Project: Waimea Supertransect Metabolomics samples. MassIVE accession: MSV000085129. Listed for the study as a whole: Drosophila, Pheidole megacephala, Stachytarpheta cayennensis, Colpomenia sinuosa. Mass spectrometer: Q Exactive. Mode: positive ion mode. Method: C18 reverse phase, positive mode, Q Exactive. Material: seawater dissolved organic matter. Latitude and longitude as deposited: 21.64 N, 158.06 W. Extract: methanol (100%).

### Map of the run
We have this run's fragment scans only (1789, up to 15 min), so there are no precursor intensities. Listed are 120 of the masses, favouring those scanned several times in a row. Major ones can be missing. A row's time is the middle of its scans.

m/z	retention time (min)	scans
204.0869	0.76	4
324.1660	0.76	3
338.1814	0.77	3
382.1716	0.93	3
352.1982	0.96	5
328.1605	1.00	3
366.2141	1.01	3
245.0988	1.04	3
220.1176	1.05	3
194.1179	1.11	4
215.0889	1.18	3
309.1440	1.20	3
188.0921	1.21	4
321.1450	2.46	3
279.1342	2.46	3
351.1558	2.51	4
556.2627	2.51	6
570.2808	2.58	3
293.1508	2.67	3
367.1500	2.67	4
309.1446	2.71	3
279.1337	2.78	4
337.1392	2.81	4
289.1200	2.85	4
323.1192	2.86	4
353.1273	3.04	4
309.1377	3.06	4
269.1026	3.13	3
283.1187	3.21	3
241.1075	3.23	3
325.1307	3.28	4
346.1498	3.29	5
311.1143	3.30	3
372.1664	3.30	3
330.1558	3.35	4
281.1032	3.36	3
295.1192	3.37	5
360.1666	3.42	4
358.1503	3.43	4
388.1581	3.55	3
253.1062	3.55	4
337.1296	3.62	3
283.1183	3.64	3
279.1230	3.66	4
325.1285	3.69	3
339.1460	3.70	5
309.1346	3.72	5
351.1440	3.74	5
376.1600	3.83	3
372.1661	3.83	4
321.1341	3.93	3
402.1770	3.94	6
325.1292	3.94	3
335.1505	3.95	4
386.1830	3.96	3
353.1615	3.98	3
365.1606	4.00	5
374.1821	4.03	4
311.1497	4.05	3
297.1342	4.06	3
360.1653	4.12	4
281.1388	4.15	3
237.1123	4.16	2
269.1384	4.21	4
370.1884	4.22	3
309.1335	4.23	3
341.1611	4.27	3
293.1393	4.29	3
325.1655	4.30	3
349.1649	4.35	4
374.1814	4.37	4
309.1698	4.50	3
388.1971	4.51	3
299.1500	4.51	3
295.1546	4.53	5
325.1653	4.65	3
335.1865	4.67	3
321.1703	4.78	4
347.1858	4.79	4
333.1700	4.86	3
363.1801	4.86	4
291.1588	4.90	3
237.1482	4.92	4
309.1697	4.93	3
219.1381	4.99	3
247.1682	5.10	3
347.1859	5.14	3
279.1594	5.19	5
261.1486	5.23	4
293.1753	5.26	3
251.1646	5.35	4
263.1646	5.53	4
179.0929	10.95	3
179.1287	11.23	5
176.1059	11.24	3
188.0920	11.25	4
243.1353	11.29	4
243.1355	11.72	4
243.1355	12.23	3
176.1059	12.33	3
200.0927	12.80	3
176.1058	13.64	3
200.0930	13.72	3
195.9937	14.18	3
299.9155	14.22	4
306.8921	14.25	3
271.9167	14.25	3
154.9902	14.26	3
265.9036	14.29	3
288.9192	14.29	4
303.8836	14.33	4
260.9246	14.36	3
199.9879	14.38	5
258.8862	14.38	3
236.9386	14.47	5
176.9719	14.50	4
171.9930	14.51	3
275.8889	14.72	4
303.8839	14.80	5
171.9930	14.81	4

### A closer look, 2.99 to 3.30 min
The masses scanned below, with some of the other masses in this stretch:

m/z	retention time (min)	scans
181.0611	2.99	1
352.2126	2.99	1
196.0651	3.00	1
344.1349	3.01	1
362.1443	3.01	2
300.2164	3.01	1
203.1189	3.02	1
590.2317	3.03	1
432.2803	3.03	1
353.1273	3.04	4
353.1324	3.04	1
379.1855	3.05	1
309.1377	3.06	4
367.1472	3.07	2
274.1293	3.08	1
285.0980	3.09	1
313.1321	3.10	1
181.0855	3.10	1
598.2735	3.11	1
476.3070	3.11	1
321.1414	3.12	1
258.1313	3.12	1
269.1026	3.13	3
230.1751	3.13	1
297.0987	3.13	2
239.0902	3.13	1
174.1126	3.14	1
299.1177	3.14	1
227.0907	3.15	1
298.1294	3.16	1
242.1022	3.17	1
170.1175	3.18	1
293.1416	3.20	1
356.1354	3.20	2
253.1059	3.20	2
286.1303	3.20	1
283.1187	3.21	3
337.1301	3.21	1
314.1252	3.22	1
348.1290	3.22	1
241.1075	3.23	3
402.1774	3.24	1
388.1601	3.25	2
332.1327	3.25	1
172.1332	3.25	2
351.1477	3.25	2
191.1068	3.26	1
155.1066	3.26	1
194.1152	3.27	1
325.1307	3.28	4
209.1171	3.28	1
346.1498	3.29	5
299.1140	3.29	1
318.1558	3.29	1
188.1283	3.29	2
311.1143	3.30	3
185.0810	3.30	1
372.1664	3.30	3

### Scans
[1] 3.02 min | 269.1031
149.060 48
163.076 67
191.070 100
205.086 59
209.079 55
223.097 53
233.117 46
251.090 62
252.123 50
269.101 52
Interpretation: The ion is C13H17O6+. Estimated probability 1.00.
Peak formulas, by exact mass:
149.060 C9H9O2+ (loss of C4H8O4)
163.076 C10H11O2+ (loss of C3H6O4)
191.070 C11H11O3+ (loss of C2H6O3)
205.086 C12H13O3+ (loss of CH2O2 + H2O)
223.097 C12H15O4+ (loss of CH2O2)
269.101 precursor

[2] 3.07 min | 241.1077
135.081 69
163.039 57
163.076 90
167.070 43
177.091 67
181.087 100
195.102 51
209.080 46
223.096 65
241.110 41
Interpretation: The ion is C12H17O5+. Estimated probability 1.00.
Peak formulas, by exact mass:
135.081 C9H11O+ (loss of C3H6O4)
163.039 C9H7O3+
163.076 C10H11O2+ (loss of C2H6O3)
167.070 C9H11O3+ (loss of C3H6O2)
177.091 C11H13O2+ (loss of CH2O2 + H2O)
181.087 C10H13O3+ (loss of C2H4O2)
195.102 C11H15O3+ (loss of CH2O2)
223.096 C12H15O4+ (loss of H2O)
241.110 precursor

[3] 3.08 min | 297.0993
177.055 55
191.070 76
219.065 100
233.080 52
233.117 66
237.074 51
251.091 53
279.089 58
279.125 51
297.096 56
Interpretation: Tentative formulas, best first: C14H17O7+, score 0.56. If right, neutral C14H16O7, [M+H]+. Under C14H17O7+: peaks explained: 279.089 C14H15O6+, 233.080 C13H13O4+, 219.065 C12H11O4+, 191.070 C11H11O3+, 177.055 C10H9O3+. Mass differences fit H2O to 279.089.

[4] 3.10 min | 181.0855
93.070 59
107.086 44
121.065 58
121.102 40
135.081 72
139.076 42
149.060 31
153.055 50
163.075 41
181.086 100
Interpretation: The ion is C10H13O3+. This scan alone may not settle the call. Estimated probability 0.98.
Peak formulas, by exact mass:
93.070 C7H9+ (loss of C3H4O3)
107.086 C8H11+ (loss of C2H2O3)
121.065 C8H9O+ (loss of C2H4O2)
135.081 C9H11O+ (loss of CH2O2)
139.076 C8H11O2+ (loss of C2H2O)
149.060 C9H9O2+ (loss of CH4O)
153.055 C8H9O3+ (loss of C2H4)
163.075 C10H11O2+ (loss of H2O)
181.086 precursor

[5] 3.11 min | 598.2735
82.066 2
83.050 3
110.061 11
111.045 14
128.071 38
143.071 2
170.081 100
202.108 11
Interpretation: Best ion formula, uncertain: C25H44NO15+. Estimated probability 0.80.
Peak formulas, by exact mass:
110.061 C6H8NO+
111.045 C6H7O2+
128.071 C6H10NO2+
170.081 C8H12NO3+
202.108 C9H16NO4+

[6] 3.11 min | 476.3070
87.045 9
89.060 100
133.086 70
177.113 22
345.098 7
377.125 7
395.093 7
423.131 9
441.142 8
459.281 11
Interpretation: [M+NH4]+ of C20H42O11, probably decaethylene glycol, OCCOCCOCCOCCOCCOCCOCCOCCOCCOCCO. Estimated probability 0.85. Likely class: Organooxygen compounds.
Chance of each structure for C20H42O11 [M+NH4]+:
decaethylene glycol, OCCOCCOCCOCCOCCOCCOCCOCCOCCOCCO (85%)
not listed (15%)
Peak formulas, by exact mass:
87.045 C4H7O2+
89.060 C4H9O2+ (*CCOCCO)
133.086 C6H13O3+ (*CCOCCOCCO)
177.113 C8H17O4+ (*CCOCCOCCOCCO)
459.281 C20H43O11+ (loss of NH3)

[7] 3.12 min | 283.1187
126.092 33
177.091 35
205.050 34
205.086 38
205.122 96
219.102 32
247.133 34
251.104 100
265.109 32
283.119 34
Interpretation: Best ion formula, uncertain: C14H19O6+. Estimated probability 0.82.
Chance of each structure for C14H18O6 [M+H]+:
CC1CCC2C(=O)C(=O)OC3OC4(C)CCC1C32OO4 (15%)
CC1=C(C)C(=O)C2(CCC(C)(O)C(=O)O)OC2(C)C1=O (3%)
not listed (82%)
Peak formulas, by exact mass:
177.091 C11H13O2+ (loss of C3H6O4)
205.050 C11H9O4+
205.086 C12H13O3+ (loss of C2H6O3)
205.122 C13H17O2+ (loss of CH2O4)
219.102 C13H15O3+ (loss of CH2O2 + H2O)
265.109 C14H17O5+ (loss of H2O)
283.119 precursor

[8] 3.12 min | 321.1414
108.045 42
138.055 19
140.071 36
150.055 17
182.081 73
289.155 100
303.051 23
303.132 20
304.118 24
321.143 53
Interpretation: Tentative formulas, best first: C14H22N2NaO5+, score 0.39. Mass differences fit NH3 to 304.118, H2O to 303.132.

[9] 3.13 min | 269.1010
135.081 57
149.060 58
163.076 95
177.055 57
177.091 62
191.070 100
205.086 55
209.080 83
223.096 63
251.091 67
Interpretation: The ion is C13H17O6+. Estimated probability 1.00.
Peak formulas, by exact mass:
135.081 C9H11O+ (loss of C4H6O5)
149.060 C9H9O2+ (loss of C4H8O4)
163.076 C10H11O2+ (loss of C3H6O4)
177.055 C10H9O3+ (loss of C3H8O3)
177.091 C11H13O2+ (loss of C2H4O4)
191.070 C11H11O3+ (loss of C2H6O3)
205.086 C12H13O3+ (loss of CH2O2 + H2O)
223.096 C12H15O4+ (loss of CH2O2)
251.091 C13H15O5+ (loss of H2O)

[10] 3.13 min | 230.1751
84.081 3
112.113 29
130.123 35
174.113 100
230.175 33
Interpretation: [M+H]+ of C12H23NO3, probably Icaridin, CCC(C)OC(=O)N1CCCCC1CCO. Estimated probability 0.81.
Chance of each structure for C12H23NO3 [M+H]+:
Icaridin, CCC(C)OC(=O)N1CCCCC1CCO (81%)
not listed (19%)
Peak formulas, by exact mass:
112.113 C7H14N+ (loss of C5H10O3)
130.123 C7H16NO+ (*N1CCCCC1CCO)
174.113 C8H16NO3+ (*OC(=O)N1CCCCC1CCO)
230.175 precursor

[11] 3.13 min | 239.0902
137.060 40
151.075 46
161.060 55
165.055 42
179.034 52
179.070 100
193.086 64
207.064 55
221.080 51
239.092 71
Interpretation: Best ion formula, uncertain: C12H15O5+. Estimated probability 0.89.
Peak formulas, by exact mass:
137.060 C8H9O2+ (loss of C4H6O3)
151.075 C9H11O2+ (loss of C3H4O3)
161.060 C10H9O2+ (loss of C2H6O3)
165.055 C9H9O3+ (loss of C3H6O2)
179.034 C9H7O4+ (loss of C3H8O)
179.070 C10H11O3+ (loss of C2H4O2)
193.086 C11H13O3+ (loss of CH2O2)
239.092 precursor

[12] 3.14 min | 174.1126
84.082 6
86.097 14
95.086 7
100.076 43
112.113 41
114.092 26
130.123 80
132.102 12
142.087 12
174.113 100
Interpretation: The ion is C8H16NO3+. Possibly formed in the source. Estimated probability 1.00.
Peak formulas, by exact mass:
84.082 C5H10N+ (loss of C3H6O3)
86.097 C5H12N+ (loss of C3H4O3)
95.086 C7H11+ (loss of CH5NO3)
100.076 C5H10NO+ (loss of C3H6O2)
112.113 C7H14N+ (loss of CH2O3)
114.092 C6H12NO+ (loss of C2H4O2)
130.123 C7H16NO+ (loss of CO2)
132.102 C6H14NO2+ (loss of C2H2O)
142.087 C7H12NO2+ (loss of CH4O)
174.113 precursor

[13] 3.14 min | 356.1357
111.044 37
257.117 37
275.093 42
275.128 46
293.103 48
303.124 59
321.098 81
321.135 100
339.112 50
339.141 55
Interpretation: Best ion formula, uncertain: C16H22NO8+. This scan alone may not settle the call. Estimated probability 0.83.
Peak formulas, by exact mass:
111.044 C6H7O2+
275.093 C15H15O5+
293.103 C15H17O6+ (loss of CH5NO2)
321.098 C16H17O7+ (loss of H2O + NH3)

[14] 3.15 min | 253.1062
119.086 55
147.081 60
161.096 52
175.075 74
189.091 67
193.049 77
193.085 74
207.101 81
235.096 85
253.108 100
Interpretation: The ion is C13H17O5+. This scan alone may not settle the call. Estimated probability 0.98.
Peak formulas, by exact mass:
119.086 C9H11+ (loss of C4H6O5)
147.081 C10H11O+ (loss of C3H6O4)
161.096 C11H13O+ (loss of C2H4O4)
175.075 C11H11O2+ (loss of C2H6O3)
189.091 C12H13O2+ (loss of CH2O2 + H2O)
193.049 C10H9O4+ (loss of C3H8O)
253.108 precursor

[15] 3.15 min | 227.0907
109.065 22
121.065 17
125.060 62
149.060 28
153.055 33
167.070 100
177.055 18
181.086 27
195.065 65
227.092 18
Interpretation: The ion is C11H15O5+. Estimated probability 1.00.
Peak formulas, by exact mass:
109.065 C7H9O+ (loss of C4H6O4)
121.065 C8H9O+ (loss of C3H6O4)
125.060 C7H9O2+ (loss of C4H6O3)
149.060 C9H9O2+ (loss of C2H6O3)
153.055 C8H9O3+ (loss of C3H6O2)
167.070 C9H11O3+ (loss of C2H4O2)
177.055 C10H9O3+
181.086 C10H13O3+ (loss of CH2O2)
195.065 C10H11O4+ (loss of CH4O)
227.092 precursor

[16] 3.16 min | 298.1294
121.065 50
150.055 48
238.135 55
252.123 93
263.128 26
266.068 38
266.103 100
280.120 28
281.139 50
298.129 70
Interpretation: Best ion formula, uncertain: C14H20NO6+. Estimated probability 0.84.
Peak formulas, by exact mass:
121.065 C8H9O+ (loss of C6H11NO5)
150.055 C8H8NO2+ (loss of C6H12O4)
252.123 C13H18NO4+ (loss of CH2O2)
266.103 C13H16NO5+ (loss of CH4O)
280.120 C14H18NO5+ (loss of H2O)
298.129 precursor

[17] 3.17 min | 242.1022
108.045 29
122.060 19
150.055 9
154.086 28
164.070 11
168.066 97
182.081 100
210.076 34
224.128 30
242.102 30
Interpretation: The ion is C11H16NO5+. Estimated probability 1.00.
Peak formulas, by exact mass:
108.045 C6H6NO+ (loss of C5H10O4)
122.060 C7H8NO+ (loss of C4H8O4)
150.055 C8H8NO2+ (loss of C3H8O3)
154.086 C8H12NO2+ (loss of C3H4O3)
168.066 C8H10NO3+ (loss of C3H6O2)
182.081 C9H12NO3+ (loss of C2H4O2)
210.076 C10H12NO4+ (loss of CH4O)
242.102 precursor

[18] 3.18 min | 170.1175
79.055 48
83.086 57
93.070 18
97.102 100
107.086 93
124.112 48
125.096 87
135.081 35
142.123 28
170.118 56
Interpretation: The ion is C9H16NO2+. Estimated probability 1.00.
Peak formulas, by exact mass:
79.055 C6H7+ (loss of C3H9NO2)
83.086 C6H11+ (loss of C3H5NO2)
93.070 C7H9+ (loss of C2H7NO2)
97.102 C7H13+ (loss of C2H3NO2)
107.086 C8H11+ (loss of CH5NO2)
124.112 C8H14N+ (loss of CH2O2)
125.096 C8H13O+ (loss of CH3NO)
135.081 C9H11O+ (loss of H2O + NH3)
142.123 C8H16NO+ (loss of CO)
170.118 precursor

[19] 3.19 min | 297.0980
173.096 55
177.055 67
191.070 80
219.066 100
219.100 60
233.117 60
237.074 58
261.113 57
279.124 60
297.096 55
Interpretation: No annotation.

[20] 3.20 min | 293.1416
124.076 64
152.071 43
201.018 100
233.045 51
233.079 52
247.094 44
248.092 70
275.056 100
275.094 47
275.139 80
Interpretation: Unassigned.

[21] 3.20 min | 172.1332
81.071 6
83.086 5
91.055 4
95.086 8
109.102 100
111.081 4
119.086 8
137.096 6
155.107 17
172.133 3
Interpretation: C9H18NO2+; most likely C9H14O2 as [M+NH4]+. No structure assigned. Estimated probability 0.83.
Peak formulas, by exact mass:
81.071 C6H9+ (loss of C3H9NO2)
83.086 C6H11+ (loss of C3H7NO2)
95.086 C7H11+ (loss of C2H7NO2)
109.102 C8H13+ (loss of CH5NO2)
111.081 C7H11O+ (loss of C2H7NO)
119.086 C9H11+ (loss of 2 H2O + NH3)
137.096 C9H13O+ (loss of H2O + NH3)
155.107 C9H15O2+ (loss of NH3)
172.133 precursor

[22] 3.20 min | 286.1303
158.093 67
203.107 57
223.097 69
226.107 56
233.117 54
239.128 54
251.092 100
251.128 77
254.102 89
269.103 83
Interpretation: The ion is C13H20NO6+. Estimated probability 1.00.
Peak formulas, by exact mass:
223.097 C12H15O4+ (loss of CH5NO2)
226.107 C11H16NO4+ (loss of C2H4O2)
251.092 C13H15O5+ (loss of H2O + NH3)
254.102 C12H16NO5+ (loss of CH4O)
269.103 C13H17O6+ (loss of NH3)

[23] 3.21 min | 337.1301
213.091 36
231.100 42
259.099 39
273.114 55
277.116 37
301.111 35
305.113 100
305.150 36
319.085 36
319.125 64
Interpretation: Mass differences fit 2 H2O to 301.111, CH2O2 + H2O to 273.114.

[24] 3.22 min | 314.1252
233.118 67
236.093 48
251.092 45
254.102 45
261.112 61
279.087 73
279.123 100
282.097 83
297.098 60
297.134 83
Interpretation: Best ion formula, uncertain: C14H20NO7+. This ion alone may not settle the call. Estimated probability 0.60.
Peak formulas, by exact mass:
236.093 C12H14NO4+ (loss of C2H6O3)
251.092 C13H15O5+ (loss of CH5NO2)
254.102 C12H16NO5+ (loss of C2H4O2)
279.087 C14H15O6+ (loss of H2O + NH3)
282.097 C13H16NO6+ (loss of CH4O)
297.098 C14H17O7+ (loss of NH3)

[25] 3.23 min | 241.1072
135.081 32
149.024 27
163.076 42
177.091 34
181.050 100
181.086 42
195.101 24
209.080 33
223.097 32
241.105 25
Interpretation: The ion is C12H17O5+. Estimated probability 1.00.
Peak formulas, by exact mass:
135.081 C9H11O+ (loss of C3H6O4)
163.076 C10H11O2+ (loss of C2H6O3)
177.091 C11H13O2+ (loss of CH2O2 + H2O)
181.050 C9H9O4+ (loss of C3H8O)
181.086 C10H13O3+ (loss of C2H4O2)
195.101 C11H15O3+ (loss of CH2O2)
223.097 C12H15O4+ (loss of H2O)

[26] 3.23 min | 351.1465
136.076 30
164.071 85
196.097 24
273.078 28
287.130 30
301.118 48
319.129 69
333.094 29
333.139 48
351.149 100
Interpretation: Mass differences fit H2O to 333.139, CH2O2 + H2O to 287.130.

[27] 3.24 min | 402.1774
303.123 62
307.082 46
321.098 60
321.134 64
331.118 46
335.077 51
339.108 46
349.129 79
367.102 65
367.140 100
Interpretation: C18H28NO9+; most likely C18H24O9 as [M+NH4]+. No structure assigned. Estimated probability 0.94.
Peak formulas, by exact mass:
303.123 C17H19O5+
307.082 C15H15O7+
321.098 C16H17O7+
321.134 C17H21O6+
331.118 C18H19O6+
339.108 C16H19O8+
349.129 C18H21O7+ (loss of 2 H2O + NH3)
367.140 C18H23O8+ (loss of H2O + NH3)

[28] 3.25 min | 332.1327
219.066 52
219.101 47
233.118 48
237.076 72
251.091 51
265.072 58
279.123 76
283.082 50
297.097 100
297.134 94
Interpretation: C14H22NO8+; most likely C14H18O8 as [M+NH4]+. No structure assigned. Estimated probability 0.90.
Peak formulas, by exact mass:
219.066 C12H11O4+
219.101 C13H15O3+
237.076 C12H13O5+
251.091 C13H15O5+
265.072 C13H13O6+
283.082 C13H15O7+
297.097 C14H17O7+ (loss of H2O + NH3)

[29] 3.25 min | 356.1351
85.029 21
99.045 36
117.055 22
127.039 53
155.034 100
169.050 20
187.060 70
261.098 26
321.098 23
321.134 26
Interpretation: The ion is C16H22NO8+. Estimated probability 0.98.
Peak formulas, by exact mass:
85.029 C4H5O2+
99.045 C5H7O2+
117.055 C5H9O3+
127.039 C6H7O3+
155.034 C7H7O4+
169.050 C8H9O4+ (loss of C8H13NO4)
187.060 C8H11O5+ (loss of C8H11NO3)
261.098 C11H17O7+ (loss of C5H5NO)
321.098 C16H17O7+ (loss of H2O + NH3)

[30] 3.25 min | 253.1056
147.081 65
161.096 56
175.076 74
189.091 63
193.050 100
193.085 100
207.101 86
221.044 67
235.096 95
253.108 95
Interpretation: Best ion formula, uncertain: C13H17O5+. This scan alone may not settle the call. Estimated probability 0.88.
Peak formulas, by exact mass:
147.081 C10H11O+ (loss of C3H6O4)
161.096 C11H13O+ (loss of C2H4O4)
175.076 C11H11O2+ (loss of C2H6O3)
189.091 C12H13O2+ (loss of CH2O2 + H2O)
193.050 C10H9O4+ (loss of C3H8O)
193.085 C11H13O3+ (loss of C2H4O2)
207.101 C12H15O3+ (loss of CH2O2)
235.096 C13H15O4+ (loss of H2O)
253.108 precursor

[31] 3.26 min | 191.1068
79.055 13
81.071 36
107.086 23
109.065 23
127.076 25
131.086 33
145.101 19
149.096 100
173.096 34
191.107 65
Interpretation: The ion is C12H15O2+. Estimated probability 1.00.
Peak formulas, by exact mass:
79.055 C6H7+ (loss of C6H8O2)
81.071 C6H9+ (loss of C6H6O2)
107.086 C8H11+ (loss of C4H4O2)
109.065 C7H9O+ (loss of C5H6O)
127.076 C7H11O2+ (loss of C5H4)
131.086 C10H11+ (loss of C2H4O2)
145.101 C11H13+ (loss of CH2O2)
149.096 C10H13O+ (loss of C2H2O)
173.096 C12H13O+ (loss of H2O)
191.107 precursor

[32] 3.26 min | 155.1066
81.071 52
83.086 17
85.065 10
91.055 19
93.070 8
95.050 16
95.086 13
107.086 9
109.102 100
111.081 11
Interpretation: Elutes with scan 21, and the two masses fit one molecule, C9H14O2, as [M+NH4]+ there and [M+H]+ here. That would make the ion C9H15O2+.
Peak formulas, by exact mass:
81.071 C6H9+ (loss of C3H6O2)
83.086 C6H11+ (loss of C3H4O2)
85.065 C5H9O+ (loss of C4H6O)
91.055 C7H7+
93.070 C7H9+ (loss of C2H6O2)
95.050 C6H7O+ (loss of C3H8O)
95.086 C7H11+ (loss of C2H4O2)
107.086 C8H11+ (loss of CH4O2)
109.102 C8H13+ (loss of CH2O2)
111.081 C7H11O+ (loss of C2H4O)

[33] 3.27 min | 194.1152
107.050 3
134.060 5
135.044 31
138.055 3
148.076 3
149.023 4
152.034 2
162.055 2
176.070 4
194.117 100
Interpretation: The ion is C9H17NNaO2+. This ion alone may not settle the call.

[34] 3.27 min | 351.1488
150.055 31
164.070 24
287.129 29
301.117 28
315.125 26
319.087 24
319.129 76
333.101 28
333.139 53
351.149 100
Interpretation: Mass differences fit H2O to 333.139.

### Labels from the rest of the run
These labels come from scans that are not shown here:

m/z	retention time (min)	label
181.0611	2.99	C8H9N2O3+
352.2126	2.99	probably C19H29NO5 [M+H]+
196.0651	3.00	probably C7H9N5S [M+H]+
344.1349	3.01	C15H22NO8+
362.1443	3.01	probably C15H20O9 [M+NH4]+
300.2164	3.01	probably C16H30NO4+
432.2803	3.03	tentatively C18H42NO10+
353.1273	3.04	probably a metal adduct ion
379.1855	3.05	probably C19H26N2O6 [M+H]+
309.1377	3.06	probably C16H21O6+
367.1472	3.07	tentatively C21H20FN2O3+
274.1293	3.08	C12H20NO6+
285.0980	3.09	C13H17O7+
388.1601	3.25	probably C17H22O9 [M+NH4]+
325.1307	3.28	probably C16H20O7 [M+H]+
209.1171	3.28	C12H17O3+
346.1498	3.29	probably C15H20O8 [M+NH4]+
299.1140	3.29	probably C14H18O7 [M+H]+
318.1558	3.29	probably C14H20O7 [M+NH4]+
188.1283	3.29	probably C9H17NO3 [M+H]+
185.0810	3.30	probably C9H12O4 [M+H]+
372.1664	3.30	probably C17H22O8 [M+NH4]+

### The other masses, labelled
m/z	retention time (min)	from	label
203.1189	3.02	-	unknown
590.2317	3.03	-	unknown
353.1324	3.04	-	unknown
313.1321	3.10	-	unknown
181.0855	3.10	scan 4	probably C10H13O3+
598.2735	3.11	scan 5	tentatively C25H44NO15+
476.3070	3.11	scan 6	likely decaethylene glycol, C20H42O11 [M+NH4]+, usually a lab contaminant
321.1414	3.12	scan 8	unknown
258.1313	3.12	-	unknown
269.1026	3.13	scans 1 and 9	C13H17O6+
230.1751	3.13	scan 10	likely Icaridin, C12H23NO3 [M+H]+
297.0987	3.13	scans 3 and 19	unknown
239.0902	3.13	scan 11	tentatively C12H15O5+
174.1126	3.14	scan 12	C8H16NO3+
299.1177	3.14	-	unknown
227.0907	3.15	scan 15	C11H15O5+
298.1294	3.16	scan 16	tentatively C14H20NO6+
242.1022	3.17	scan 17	C11H16NO5+
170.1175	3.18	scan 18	C9H16NO2+
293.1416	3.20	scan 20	unknown
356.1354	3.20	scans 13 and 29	tentatively C16H22NO8+
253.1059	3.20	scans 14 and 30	probably C13H17O5+
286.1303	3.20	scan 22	C13H20NO6+
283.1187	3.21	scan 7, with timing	probably [M+H-H2O]+ of the molecule that gives 318.1558 (C14H20O7)
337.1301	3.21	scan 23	unknown
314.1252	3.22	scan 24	tentatively C14H20NO7+
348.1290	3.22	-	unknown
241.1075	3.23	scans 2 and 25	C12H17O5+
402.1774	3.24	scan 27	probably C18H24O9 [M+NH4]+
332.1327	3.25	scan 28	probably C14H18O8 [M+NH4]+
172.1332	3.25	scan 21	probably C9H14O2 [M+NH4]+
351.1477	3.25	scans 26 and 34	unknown
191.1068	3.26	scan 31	C12H15O2+
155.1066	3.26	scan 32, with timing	probably [M+H]+ of the molecule that gives 172.1332 (C9H14O2)
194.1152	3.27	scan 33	probably C9H17NNaO2+
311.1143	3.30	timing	probably [M+H-H2O]+ of the molecule that gives 346.1498 (C15H20O8)

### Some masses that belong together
- At 3.25 min, 2 masses probably come from one molecule, C9H14O2: 172.1332 [M+NH4]+ and 155.1066 [M+H]+.
- At 3.29 min, 2 masses probably come from one molecule, C15H20O8: 346.1498 [M+NH4]+ and 311.1143 [M+H-H2O]+.
- At 3.29 min, 2 masses probably come from one molecule, C14H20O7: 318.1558 [M+NH4]+ and 283.1187 [M+H-H2O]+.